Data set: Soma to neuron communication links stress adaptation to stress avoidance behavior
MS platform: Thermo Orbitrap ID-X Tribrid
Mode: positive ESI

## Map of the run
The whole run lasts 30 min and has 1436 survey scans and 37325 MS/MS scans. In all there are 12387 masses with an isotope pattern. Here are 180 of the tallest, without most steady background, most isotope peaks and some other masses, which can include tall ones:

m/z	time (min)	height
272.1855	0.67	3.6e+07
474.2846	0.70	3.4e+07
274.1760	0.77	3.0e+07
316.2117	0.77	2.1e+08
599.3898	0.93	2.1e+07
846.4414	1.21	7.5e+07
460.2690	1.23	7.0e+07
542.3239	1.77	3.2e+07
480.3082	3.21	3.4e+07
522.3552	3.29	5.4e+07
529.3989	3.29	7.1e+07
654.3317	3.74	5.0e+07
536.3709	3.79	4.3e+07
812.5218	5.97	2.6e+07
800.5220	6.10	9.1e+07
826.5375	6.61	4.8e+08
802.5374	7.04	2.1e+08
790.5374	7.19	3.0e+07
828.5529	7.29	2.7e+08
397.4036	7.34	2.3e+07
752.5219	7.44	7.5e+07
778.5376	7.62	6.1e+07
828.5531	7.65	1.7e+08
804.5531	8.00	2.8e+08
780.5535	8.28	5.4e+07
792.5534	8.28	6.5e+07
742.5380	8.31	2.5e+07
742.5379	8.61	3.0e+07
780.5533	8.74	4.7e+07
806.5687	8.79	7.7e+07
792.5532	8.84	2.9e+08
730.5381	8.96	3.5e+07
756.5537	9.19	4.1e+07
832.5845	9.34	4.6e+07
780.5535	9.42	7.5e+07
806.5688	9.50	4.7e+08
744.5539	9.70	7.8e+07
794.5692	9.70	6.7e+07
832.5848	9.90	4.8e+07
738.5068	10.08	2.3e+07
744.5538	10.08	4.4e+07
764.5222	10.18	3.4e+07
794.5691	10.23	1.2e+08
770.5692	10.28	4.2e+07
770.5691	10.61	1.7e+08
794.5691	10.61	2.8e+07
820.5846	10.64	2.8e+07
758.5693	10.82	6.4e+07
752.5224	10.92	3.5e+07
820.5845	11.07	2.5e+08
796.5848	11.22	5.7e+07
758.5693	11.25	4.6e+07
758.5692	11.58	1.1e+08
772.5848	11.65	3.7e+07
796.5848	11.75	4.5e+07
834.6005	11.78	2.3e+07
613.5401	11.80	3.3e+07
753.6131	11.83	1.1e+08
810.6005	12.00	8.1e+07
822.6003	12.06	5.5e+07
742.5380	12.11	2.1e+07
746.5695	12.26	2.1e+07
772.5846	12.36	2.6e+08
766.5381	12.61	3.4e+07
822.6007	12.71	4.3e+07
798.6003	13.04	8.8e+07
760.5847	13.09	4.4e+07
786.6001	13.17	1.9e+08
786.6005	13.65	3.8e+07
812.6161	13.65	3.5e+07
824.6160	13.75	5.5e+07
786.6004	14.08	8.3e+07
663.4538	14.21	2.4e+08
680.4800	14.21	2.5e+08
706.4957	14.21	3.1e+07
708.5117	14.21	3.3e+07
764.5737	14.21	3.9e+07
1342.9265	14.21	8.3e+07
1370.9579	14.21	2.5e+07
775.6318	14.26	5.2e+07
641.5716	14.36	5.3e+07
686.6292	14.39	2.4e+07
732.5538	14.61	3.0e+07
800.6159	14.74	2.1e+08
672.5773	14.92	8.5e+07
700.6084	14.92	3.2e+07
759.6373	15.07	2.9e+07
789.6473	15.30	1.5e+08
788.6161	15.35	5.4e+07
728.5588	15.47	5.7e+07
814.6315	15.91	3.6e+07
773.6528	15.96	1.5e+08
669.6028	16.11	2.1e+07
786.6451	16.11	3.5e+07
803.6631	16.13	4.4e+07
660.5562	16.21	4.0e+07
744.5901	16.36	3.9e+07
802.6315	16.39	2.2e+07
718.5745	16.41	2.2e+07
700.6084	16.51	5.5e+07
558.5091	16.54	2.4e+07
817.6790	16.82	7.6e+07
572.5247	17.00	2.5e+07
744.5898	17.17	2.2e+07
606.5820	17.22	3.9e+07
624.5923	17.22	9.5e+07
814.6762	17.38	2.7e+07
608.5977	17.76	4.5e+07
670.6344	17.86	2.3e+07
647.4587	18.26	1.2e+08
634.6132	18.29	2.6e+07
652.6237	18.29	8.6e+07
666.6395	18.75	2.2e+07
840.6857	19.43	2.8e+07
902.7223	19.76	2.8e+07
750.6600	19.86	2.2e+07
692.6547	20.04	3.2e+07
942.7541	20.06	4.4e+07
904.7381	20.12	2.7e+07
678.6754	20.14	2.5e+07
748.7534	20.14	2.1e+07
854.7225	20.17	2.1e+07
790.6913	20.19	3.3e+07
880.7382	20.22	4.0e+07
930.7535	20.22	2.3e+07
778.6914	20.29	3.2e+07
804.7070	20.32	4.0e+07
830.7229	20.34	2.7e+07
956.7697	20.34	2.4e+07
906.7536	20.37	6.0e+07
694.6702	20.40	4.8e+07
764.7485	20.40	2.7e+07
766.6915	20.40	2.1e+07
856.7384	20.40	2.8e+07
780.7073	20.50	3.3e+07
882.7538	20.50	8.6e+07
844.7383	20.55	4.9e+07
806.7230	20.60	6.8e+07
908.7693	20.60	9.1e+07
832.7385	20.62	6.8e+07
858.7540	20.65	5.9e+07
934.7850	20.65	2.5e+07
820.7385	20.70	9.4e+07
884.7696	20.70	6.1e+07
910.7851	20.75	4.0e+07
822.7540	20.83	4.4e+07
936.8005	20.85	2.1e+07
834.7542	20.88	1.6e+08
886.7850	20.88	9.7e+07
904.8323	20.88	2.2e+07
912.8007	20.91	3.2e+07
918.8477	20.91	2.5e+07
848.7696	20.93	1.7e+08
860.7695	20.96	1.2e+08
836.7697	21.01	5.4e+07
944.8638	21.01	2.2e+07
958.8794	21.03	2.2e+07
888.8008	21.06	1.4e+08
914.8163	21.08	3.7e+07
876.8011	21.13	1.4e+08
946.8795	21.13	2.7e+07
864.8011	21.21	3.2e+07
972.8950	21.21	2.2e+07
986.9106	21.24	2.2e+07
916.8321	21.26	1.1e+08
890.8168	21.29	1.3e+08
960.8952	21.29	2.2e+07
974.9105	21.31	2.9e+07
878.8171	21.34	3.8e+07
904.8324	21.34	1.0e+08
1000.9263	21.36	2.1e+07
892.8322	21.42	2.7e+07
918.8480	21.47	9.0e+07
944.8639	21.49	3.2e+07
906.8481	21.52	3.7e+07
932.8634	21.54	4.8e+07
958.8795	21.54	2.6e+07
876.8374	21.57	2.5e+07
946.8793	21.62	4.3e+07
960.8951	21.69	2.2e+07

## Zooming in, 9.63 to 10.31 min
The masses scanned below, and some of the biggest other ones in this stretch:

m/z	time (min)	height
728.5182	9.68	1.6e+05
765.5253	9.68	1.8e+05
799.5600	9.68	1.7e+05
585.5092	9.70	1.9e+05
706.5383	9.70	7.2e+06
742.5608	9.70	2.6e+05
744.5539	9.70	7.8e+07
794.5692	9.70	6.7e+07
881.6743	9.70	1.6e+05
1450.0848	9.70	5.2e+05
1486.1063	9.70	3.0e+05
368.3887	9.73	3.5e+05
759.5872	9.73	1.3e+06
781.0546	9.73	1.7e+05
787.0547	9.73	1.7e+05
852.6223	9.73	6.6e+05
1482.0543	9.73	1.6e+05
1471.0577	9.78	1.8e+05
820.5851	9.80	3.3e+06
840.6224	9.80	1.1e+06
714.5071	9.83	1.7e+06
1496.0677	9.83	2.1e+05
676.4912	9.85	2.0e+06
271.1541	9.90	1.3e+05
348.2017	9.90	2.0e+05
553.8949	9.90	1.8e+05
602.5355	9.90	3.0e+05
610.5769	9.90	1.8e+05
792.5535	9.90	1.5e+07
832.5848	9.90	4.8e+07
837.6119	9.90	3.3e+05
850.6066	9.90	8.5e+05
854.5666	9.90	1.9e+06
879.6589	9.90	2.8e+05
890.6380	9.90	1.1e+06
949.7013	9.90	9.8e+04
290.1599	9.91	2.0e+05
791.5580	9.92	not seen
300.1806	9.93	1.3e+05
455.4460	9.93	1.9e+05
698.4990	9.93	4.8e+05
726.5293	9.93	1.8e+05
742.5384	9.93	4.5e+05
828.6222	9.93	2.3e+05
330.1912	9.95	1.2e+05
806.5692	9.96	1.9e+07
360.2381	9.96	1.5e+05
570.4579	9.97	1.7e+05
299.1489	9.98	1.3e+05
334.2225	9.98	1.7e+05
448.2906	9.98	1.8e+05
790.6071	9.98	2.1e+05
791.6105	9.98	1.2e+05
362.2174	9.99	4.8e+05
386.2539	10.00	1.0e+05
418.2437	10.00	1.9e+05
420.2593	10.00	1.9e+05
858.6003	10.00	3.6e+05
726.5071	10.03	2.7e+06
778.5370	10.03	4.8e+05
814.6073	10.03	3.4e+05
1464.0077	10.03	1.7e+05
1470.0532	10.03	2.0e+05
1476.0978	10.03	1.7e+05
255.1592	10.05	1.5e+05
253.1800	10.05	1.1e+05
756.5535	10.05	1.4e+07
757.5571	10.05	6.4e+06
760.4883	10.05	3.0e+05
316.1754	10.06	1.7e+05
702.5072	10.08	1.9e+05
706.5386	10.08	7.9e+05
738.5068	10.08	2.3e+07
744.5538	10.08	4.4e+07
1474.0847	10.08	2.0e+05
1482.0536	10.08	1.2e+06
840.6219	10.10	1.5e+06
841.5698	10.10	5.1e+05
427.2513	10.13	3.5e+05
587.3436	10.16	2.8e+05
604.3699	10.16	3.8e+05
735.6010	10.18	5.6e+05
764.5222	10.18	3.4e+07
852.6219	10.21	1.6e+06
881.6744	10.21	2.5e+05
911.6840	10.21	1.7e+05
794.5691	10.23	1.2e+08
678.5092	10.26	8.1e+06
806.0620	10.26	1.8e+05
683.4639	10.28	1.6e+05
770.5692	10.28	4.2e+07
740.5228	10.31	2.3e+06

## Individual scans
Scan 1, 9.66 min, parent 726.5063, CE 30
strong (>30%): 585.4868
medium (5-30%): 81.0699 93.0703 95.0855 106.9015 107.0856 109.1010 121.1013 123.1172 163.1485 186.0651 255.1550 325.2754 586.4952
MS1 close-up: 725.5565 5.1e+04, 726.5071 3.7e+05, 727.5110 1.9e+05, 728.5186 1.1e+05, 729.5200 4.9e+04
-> phosphatidylethanolamine; PE 35:4; C40H72NO8P; [M+H]+.
Peaks:
  81.0699: C6H9+
  93.0703: C7H9+
  95.0855: C7H11+
  107.0856: C8H11+
  109.1010: C8H13+
  121.1013: C9H13+
  123.1172: C9H15+
  163.1485: C12H19+
  585.4868: C38H65O4+
  586.4952: C34H69NO4P+

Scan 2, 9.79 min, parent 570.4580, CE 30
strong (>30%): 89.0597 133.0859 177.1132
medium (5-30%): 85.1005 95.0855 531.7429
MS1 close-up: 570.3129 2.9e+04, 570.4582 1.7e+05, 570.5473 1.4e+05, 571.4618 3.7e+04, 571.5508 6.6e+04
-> C29H64NO9+; most likely C29H60O9 as [M+NH4]+. No structure assigned. Estimated probability 0.96. Likely class: Organooxygen compounds.
Peaks:
  85.1005: C6H13+
  89.0597: C4H9O2+
  95.0855: C7H11+
  133.0859: C6H13O3+

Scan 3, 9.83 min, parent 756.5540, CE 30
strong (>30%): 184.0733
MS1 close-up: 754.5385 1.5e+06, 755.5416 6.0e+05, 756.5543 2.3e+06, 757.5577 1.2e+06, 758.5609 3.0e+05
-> Lipid: PC 34:3 (C42H78NO8P, [M+H]+). Only the total of carbons and double bonds is known.
Peaks:
  184.0733: C5H15NO4P+

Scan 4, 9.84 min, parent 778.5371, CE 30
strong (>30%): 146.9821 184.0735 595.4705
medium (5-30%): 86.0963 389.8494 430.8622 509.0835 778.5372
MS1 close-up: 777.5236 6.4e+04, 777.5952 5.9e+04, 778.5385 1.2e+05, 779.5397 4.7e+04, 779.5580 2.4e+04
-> Composition C42H78NNaO8P+; not identified further. Estimated probability 0.97. Likely class: Glycerophospholipids.
Peaks:
  86.0963: C5H12N+
  146.9821: C2H5NaO4P+
  595.4705: C39H63O4+
  778.5372: C42H78NNaO8P+ precursor

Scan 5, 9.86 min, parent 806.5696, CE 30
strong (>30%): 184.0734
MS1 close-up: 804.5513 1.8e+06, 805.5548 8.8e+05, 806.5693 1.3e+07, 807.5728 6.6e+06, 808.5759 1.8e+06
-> Lipid PC 38:6 (C46H80NO8P, [M+H]+); chains and positions are not fixed. Estimated probability 0.96.
Peaks:
  184.0734: C5H15NO4P+

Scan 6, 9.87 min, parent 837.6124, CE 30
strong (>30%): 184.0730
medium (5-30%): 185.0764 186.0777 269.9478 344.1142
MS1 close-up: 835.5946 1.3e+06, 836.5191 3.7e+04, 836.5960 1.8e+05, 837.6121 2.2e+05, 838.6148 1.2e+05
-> C47H86N2O8P+; most likely C47H82NO8P as [M+NH4]+. No structure assigned. A better scan would help confirm this. Estimated probability 0.81.
Peaks:
  184.0730: C5H15NO4P+

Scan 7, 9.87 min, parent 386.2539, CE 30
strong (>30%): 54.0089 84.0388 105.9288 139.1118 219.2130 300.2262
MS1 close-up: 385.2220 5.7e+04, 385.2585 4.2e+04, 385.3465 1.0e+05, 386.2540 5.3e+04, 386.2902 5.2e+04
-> Best ion formula, uncertain: C20H36NO6+. A better scan would help confirm this. Much of the strong signal is not assigned to this ion. The spectrum may be mixed.

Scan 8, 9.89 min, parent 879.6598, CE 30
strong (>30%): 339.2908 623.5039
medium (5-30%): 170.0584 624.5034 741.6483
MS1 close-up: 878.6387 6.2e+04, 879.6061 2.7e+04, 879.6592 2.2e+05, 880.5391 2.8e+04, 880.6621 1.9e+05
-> Best ion formula, uncertain: C50H92N2O8P+. A better scan would help confirm this. Estimated probability 0.70.
Peaks:
  623.5039: C41H67O4+
  741.6483: C47H85N2O4+

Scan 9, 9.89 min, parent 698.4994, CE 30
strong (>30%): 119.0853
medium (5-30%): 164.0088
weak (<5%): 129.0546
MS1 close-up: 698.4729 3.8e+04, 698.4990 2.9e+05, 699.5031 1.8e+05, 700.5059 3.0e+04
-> Best ion formula, uncertain: C42H68NO7+. A better scan would help confirm this. Estimated probability 0.71.
Peaks:
  119.0853: C9H11+
  129.0546: C6H9O3+

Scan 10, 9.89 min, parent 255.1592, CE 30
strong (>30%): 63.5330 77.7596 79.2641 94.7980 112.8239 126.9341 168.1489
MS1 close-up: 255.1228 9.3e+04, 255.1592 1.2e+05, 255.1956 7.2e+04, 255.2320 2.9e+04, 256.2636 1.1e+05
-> Best ion formula, uncertain: C14H23O4+. A better scan would help confirm this. Much of the strong signal is not assigned to this ion. The spectrum may be mixed.

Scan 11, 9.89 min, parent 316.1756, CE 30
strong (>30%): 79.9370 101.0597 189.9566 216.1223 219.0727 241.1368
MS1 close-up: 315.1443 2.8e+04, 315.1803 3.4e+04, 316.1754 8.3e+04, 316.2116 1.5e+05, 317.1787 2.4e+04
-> Best ion formula, uncertain: C15H26NO6+. A better scan would help confirm this. Estimated probability 0.87. The spectrum may be mixed.
Peaks:
  101.0597: C5H9O2+
  216.1223: C10H18NO4+

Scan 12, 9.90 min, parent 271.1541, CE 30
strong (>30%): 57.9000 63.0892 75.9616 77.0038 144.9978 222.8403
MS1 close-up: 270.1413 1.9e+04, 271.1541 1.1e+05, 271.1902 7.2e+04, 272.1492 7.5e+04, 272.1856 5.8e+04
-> Best ion formula, uncertain: C14H23O5+. This ion alone may not settle the call. Much of the strong signal is not assigned to this ion.

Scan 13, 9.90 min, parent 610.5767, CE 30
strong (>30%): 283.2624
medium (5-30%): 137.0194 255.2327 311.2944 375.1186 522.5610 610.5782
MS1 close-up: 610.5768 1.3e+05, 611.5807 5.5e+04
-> Best ion formula, uncertain: C38H76NO4+. Estimated probability 0.82.
Chance of each structure for C38H76NO4 [M]+:
  bis(2-hexadecanoyloxyethyl)-dimethylazanium, CCCCCCCCCCCCCCCC(=O)OCC[N+](C)(C)CCOC(=O)CCCCCCCCCCCCCCC (0.36)
  not listed (0.64)
Peaks:
  283.2624: C18H35O2+
  311.2944: C20H39O2+
  522.5610: C35H72NO+ (loss of C3H4O3)
  610.5782: C38H76NO4+ precursor

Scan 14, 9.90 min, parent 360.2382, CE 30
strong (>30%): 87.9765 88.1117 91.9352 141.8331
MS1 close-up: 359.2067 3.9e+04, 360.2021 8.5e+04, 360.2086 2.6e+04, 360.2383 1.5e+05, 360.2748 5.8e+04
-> Best ion formula, uncertain: C18H34NO6+. A better scan would help confirm this. Much of the strong signal is not assigned to this ion. The spectrum may be mixed.

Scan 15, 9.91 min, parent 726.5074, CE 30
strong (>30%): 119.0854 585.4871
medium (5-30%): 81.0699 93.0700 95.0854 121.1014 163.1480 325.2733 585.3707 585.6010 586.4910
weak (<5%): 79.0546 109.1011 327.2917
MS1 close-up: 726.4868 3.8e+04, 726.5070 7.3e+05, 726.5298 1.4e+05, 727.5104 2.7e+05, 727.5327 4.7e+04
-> PE 35:4, C40H72NO8P, [M+H]+; phosphatidylethanolamine by its class-specific fragments.
Peaks:
  79.0546: C6H7+
  81.0699: C6H9+
  93.0700: C7H9+
  95.0854: C7H11+
  109.1011: C8H13+
  119.0854: C9H11+
  121.1014: C9H13+
  163.1480: C12H19+
  325.2733: C20H37O3+
  585.4871: C38H65O4+

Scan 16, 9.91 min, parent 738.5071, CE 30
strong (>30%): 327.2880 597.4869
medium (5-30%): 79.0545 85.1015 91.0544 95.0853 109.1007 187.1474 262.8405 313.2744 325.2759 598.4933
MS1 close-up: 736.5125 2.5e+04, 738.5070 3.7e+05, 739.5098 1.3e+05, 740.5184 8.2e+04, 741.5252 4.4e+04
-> PE 36:5, C41H72NO8P, [M+H]+; phosphatidylethanolamine by its class-specific fragments. Sum composition; the individual chains are not resolved.
Peaks:
  79.0545: C6H7+
  85.1015: C6H13+
  91.0544: C7H7+
  95.0853: C7H11+
  109.1007: C8H13+
  187.1474: C14H19+
  325.2759: C23H35N+•
  327.2880: C20H39O3+
  597.4869: C39H65O4+
  598.4933: C35H69NO4P+

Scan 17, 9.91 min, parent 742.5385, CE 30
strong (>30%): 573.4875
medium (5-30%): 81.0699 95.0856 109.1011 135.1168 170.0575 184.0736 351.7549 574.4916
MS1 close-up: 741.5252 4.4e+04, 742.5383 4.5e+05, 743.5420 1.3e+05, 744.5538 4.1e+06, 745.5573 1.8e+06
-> C41H77NO8P+; most likely C41H76NO8P as [M+H]+. No structure assigned. Estimated probability 0.96. Likely class: Glycerophospholipids.
Peaks:
  81.0699: C6H9+
  95.0856: C7H11+
  109.1011: C8H13+
  135.1168: C10H15+
  170.0575: C4H13NO4P+
  184.0736: C5H15NO4P+
  573.4875: C37H65O4+

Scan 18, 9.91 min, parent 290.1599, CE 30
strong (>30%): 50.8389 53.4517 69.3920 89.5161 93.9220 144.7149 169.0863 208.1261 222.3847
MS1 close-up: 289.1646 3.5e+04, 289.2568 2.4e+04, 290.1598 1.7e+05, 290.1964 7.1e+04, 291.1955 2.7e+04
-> Composition C13H24NO6+; not identified further. A better scan would help confirm this. Much of the strong signal is not assigned to this ion.

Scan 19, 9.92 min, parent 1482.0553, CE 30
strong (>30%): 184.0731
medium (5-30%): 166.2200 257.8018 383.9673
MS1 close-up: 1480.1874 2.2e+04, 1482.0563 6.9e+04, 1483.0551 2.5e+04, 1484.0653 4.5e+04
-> Tentatively the lipid PC 32:2 (C40H76NO8P, [2M+Na]+). This ion alone may not settle the call. Estimated probability 0.63.

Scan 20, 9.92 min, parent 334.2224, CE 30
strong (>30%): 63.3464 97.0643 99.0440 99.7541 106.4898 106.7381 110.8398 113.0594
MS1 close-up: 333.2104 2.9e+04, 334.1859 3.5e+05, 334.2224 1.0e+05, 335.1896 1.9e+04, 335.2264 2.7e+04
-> Best ion formula, uncertain: C16H32NO6+. Much of the strong signal is not assigned to this ion. The spectrum may be mixed.

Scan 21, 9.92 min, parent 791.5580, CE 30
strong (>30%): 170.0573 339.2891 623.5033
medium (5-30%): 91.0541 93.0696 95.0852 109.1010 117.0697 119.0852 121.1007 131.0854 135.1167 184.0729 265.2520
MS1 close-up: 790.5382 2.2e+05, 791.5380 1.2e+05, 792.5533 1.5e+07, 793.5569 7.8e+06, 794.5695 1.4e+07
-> Low-mass fragments fit 135.1167 C10H15+, 131.0854 C10H11+, 121.1007 C9H13+, 119.0852 C9H11+, 117.0697 C9H9+, 109.1010 C8H13+, 95.0852 C7H11+, 93.0696 C7H9+, 91.0541 C7H7+. No formula scored well. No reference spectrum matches.

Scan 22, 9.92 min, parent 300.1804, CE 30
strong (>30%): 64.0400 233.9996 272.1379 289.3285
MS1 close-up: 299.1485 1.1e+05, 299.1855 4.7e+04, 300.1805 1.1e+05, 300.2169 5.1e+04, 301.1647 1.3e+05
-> Best ion formula, uncertain: C15H26NO5+. A better scan would help confirm this. Much of the strong signal is not assigned to this ion.

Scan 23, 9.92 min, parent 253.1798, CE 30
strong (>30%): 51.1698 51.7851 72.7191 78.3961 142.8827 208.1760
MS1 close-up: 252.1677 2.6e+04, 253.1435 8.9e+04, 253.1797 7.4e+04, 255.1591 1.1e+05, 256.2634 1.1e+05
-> Best ion formula, uncertain: C15H25O3+. A better scan would help confirm this. Much of the strong signal is not assigned to this ion. The spectrum may be mixed.

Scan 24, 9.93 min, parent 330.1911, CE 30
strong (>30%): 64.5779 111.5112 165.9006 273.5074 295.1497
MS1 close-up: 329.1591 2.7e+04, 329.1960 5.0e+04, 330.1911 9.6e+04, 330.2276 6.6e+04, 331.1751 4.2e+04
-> Best ion formula, uncertain: C16H28NO6+. A better scan would help confirm this. Much of the strong signal is not assigned to this ion.

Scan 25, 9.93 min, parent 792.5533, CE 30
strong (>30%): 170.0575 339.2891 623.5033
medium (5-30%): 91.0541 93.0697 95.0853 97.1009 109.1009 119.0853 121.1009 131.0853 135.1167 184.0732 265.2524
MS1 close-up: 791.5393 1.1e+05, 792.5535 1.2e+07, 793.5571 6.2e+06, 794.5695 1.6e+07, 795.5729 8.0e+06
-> C45H79NO8P+; most likely C45H78NO8P as [M+H]+. No structure assigned. Estimated probability 1.00. Likely class: Glycerophospholipids.
Chance of each structure for C45H78NO8P [M+H]+:
  PE-NMe2(20:5(5Z,8Z,11Z,14Z,17Z)/18:1(9Z)), CCC=CCC=CCC=CCC=CCC=CCCCC(=O)OCC(COP(=O)(O)OCCN(C)C)OC(=O)CCCCCCCC=CCCCCCCCC (0.07)
  PE-NMe2(18:1(9Z)/20:5(5Z,8Z,11Z,14Z,17Z)), CCC=CCC=CCC=CCC=CCC=CCCCC(=O)OC(COC(=O)CCCCCCCC=CCCCCCCCC)COP(=O)(O)OCCN(C)C (0.05)
  not listed (0.88)
Peaks:
  91.0541: C7H7+
  93.0697: C7H9+
  95.0853: C7H11+
  97.1009: C7H13+
  109.1009: C8H13+
  119.0853: C9H11+
  121.1009: C9H13+
  131.0853: C10H11+
  135.1167: C10H15+
  170.0575: C4H13NO4P+
  184.0732: C5H15NO4P+
  265.2524: C18H33O+
  339.2891: C21H39O3+
  623.5033: C41H67O4+

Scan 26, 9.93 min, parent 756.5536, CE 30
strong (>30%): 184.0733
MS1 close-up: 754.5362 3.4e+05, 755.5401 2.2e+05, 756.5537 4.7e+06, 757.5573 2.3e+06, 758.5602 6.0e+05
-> C42H79NO8P+; most likely C42H78NO8P as [M+H]+. No structure assigned. Estimated probability 0.98. Likely class: Glycerophospholipids.
Peaks:
  184.0733: C5H15NO4P+

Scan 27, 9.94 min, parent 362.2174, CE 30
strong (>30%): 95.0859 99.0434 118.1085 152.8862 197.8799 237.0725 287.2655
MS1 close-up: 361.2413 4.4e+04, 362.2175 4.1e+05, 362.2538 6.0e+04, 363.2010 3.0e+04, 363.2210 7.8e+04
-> Best ion formula, uncertain: C17H32NO7+. A better scan would help confirm this. Much of the strong signal is not assigned to this ion.

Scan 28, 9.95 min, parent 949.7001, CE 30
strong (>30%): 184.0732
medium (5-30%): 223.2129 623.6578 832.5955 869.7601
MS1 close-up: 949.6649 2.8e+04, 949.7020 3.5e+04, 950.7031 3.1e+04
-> C54H98N2O9P+; most likely C54H94NO9P as [M+NH4]+. No structure assigned. Estimated probability 0.72.
Peaks:
  184.0732: C5H15NO4P+

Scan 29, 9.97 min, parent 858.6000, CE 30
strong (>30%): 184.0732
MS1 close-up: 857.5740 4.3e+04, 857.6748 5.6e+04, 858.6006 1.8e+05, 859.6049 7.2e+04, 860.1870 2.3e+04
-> C50H85NO8P+; most likely C50H84NO8P as [M+H]+. No structure assigned. Estimated probability 0.97. Likely class: Glycerophospholipids.
Peaks:
  184.0732: C5H15NO4P+

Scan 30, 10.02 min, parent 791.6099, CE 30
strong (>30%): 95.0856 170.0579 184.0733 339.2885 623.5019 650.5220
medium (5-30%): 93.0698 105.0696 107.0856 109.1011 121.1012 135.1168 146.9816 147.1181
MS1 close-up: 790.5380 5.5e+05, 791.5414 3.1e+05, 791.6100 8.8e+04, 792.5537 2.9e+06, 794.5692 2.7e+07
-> Low-mass fragments fit 135.1168 C10H15+, 121.1012 C9H13+, 109.1011 C8H13+, 107.0856 C8H11+, 105.0696 C8H9+, 95.0856 C7H11+, 93.0698 C7H9+. No formula scored well. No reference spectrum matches. The spectrum may be mixed.

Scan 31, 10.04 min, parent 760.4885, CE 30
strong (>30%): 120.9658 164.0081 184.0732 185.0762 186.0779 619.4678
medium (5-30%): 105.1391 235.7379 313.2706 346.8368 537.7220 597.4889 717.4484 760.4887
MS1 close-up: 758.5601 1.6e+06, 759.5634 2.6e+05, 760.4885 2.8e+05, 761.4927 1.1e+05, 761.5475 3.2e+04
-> Appears at about the same time as scan 16, and together they fit one molecule, C41H72NO8P, as [M+H]+ there and [M+Na]+ here. That would make the ion C41H72NNaO8P+.
Peaks:
  164.0081: C2H8NNaO4P+
  619.4678: C39H64NaO4+
  760.4887: C41H72NNaO8P+ precursor

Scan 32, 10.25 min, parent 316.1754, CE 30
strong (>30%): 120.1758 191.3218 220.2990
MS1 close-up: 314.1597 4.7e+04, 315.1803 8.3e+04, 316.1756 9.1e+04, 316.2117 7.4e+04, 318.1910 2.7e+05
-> Composition C15H26NO6+; not identified further. A better scan would help confirm this. Much of the strong signal is not assigned to this ion.

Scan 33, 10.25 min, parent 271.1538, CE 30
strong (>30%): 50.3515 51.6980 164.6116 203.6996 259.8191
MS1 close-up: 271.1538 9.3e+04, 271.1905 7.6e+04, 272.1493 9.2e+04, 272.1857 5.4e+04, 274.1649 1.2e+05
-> Best ion formula, uncertain: C14H23O5+. This ion alone may not settle the call. Much of the strong signal is not assigned to this ion.

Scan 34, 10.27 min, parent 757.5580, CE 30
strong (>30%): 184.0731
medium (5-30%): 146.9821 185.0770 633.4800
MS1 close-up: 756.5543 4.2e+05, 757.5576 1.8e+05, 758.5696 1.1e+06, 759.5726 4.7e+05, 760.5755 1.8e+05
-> Probably PC 34:3, C42H78NO8P, as [M+H]+. The selected precursor is its M+1 isotope peak. Estimated probability 0.88.

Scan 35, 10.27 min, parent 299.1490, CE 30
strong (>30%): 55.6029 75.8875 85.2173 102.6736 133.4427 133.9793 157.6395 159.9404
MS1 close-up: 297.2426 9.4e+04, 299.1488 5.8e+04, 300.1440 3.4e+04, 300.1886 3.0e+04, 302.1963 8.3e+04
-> Best ion formula, uncertain: C15H23O6+. This ion alone may not settle the call. Much of the strong signal is not assigned to this ion.

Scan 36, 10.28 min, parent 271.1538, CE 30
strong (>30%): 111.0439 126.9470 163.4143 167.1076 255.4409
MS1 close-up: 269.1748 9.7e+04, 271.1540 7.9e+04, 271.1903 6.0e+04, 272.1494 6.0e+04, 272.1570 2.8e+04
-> Best ion formula, uncertain: C14H23O5+. This ion alone may not settle the call. Much of the strong signal is not assigned to this ion.

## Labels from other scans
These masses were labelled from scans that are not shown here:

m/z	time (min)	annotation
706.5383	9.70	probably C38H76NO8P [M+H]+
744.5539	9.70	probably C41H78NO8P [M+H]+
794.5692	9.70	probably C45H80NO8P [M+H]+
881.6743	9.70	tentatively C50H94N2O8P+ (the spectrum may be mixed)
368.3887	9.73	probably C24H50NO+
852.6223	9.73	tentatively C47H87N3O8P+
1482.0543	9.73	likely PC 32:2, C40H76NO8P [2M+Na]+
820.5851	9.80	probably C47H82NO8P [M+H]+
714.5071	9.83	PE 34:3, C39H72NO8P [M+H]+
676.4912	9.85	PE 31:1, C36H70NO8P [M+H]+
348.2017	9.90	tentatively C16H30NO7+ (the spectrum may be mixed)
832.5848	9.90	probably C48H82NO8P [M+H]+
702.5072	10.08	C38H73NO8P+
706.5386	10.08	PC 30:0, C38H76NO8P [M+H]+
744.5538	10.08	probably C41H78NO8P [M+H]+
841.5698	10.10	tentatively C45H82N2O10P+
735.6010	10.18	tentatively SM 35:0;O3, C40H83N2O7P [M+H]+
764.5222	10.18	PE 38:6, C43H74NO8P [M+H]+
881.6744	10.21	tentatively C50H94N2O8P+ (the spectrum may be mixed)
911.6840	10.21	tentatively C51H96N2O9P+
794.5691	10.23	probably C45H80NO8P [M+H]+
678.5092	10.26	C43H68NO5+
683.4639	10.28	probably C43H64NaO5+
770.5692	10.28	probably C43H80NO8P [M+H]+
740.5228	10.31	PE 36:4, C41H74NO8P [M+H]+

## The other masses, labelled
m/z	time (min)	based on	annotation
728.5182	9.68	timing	probably [M+Na]+ of the molecule that gives 706.5383 (C38H76NO8P)
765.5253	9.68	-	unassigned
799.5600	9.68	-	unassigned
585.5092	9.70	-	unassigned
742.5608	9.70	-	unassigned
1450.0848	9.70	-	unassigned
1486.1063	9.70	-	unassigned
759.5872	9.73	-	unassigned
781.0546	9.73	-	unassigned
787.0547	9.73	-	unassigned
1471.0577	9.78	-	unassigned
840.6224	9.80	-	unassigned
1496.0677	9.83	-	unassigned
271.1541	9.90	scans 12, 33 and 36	tentatively C14H23O5+ (the spectrum may be mixed)
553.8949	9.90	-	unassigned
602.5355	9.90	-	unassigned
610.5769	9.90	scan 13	tentatively C38H76NO4+
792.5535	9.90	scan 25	probably C45H78NO8P [M+H]+
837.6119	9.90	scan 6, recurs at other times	probably C47H82NO8P [M+NH4]+ (perhaps background, or a peak's tail)
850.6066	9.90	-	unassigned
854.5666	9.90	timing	probably [M+Na]+ of the molecule that gives 832.5848 (C48H82NO8P)
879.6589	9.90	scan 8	tentatively C50H92N2O8P+
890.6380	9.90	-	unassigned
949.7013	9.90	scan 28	probably C54H94NO9P [M+NH4]+
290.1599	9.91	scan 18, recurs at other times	probably C13H24NO6+ (the spectrum may be mixed) (perhaps background, or a peak's tail)
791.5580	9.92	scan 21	unassigned
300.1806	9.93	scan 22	tentatively C15H26NO5+ (the spectrum may be mixed)
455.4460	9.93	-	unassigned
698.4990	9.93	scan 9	tentatively C42H68NO7+
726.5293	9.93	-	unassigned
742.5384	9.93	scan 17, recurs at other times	probably C41H76NO8P [M+H]+ (perhaps background, or a peak's tail)
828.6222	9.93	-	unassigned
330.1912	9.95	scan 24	tentatively C16H28NO6+ (the spectrum may be mixed)
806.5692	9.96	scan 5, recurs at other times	PC 38:6, C46H80NO8P [M+H]+ (perhaps background, or a peak's tail)
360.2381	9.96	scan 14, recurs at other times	tentatively C18H34NO6+ (the spectrum may be mixed) (perhaps background, or a peak's tail)
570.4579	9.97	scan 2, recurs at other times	probably C29H60O9 [M+NH4]+ (perhaps background, or a peak's tail)
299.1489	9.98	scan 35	tentatively C15H23O6+ (the spectrum may be mixed)
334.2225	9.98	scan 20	tentatively C16H32NO6+ (the spectrum may be mixed)
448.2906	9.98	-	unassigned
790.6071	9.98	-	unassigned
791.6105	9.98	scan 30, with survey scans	probably an isotope peak of 790.6071
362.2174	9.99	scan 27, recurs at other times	tentatively C17H32NO7+ (the spectrum may be mixed) (perhaps background, or a peak's tail)
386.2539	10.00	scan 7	tentatively C20H36NO6+ (the spectrum may be mixed)
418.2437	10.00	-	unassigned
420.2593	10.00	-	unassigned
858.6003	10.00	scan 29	probably C50H84NO8P [M+H]+
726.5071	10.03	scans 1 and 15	PE 35:4, C40H72NO8P [M+H]+
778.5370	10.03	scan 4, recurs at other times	C42H78NNaO8P+ (perhaps background, or a peak's tail)
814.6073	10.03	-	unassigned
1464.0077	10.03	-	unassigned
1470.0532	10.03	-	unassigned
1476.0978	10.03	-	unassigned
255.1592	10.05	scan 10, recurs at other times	tentatively C14H23O4+ (the spectrum may be mixed) (perhaps background, or a peak's tail)
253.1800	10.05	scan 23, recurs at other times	tentatively C15H25O3+ (the spectrum may be mixed) (perhaps background, or a peak's tail)
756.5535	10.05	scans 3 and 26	PC 34:3, C42H78NO8P [M+H]+
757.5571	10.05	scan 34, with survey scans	probably an isotope peak of 756.5535
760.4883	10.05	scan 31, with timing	probably [M+Na]+ of the molecule that gives 738.5068 (PE 36:5)
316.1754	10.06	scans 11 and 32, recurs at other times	tentatively C15H26NO6+ (the spectrum may be mixed) (perhaps background, or a peak's tail)
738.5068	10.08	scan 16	PE 36:5, C41H72NO8P [M+H]+
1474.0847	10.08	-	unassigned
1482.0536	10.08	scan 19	tentatively PC 32:2, C40H76NO8P [2M+Na]+
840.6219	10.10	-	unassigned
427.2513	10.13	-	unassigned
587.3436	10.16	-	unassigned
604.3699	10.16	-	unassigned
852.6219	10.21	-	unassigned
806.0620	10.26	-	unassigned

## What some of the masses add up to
- At 9.70 min, 2 masses probably come from one molecule, C38H76NO8P: 706.5383 [M+H]+ and 728.5182 [M+Na]+.
- At 9.90 min, 2 masses probably come from one molecule, C48H82NO8P: 832.5848 [M+H]+ and 854.5666 [M+Na]+.
- At 10.08 min, 2 masses probably come from one molecule, PE 36:5 (C41H72NO8P): 738.5068 [M+H]+ and 760.4883 [M+Na]+.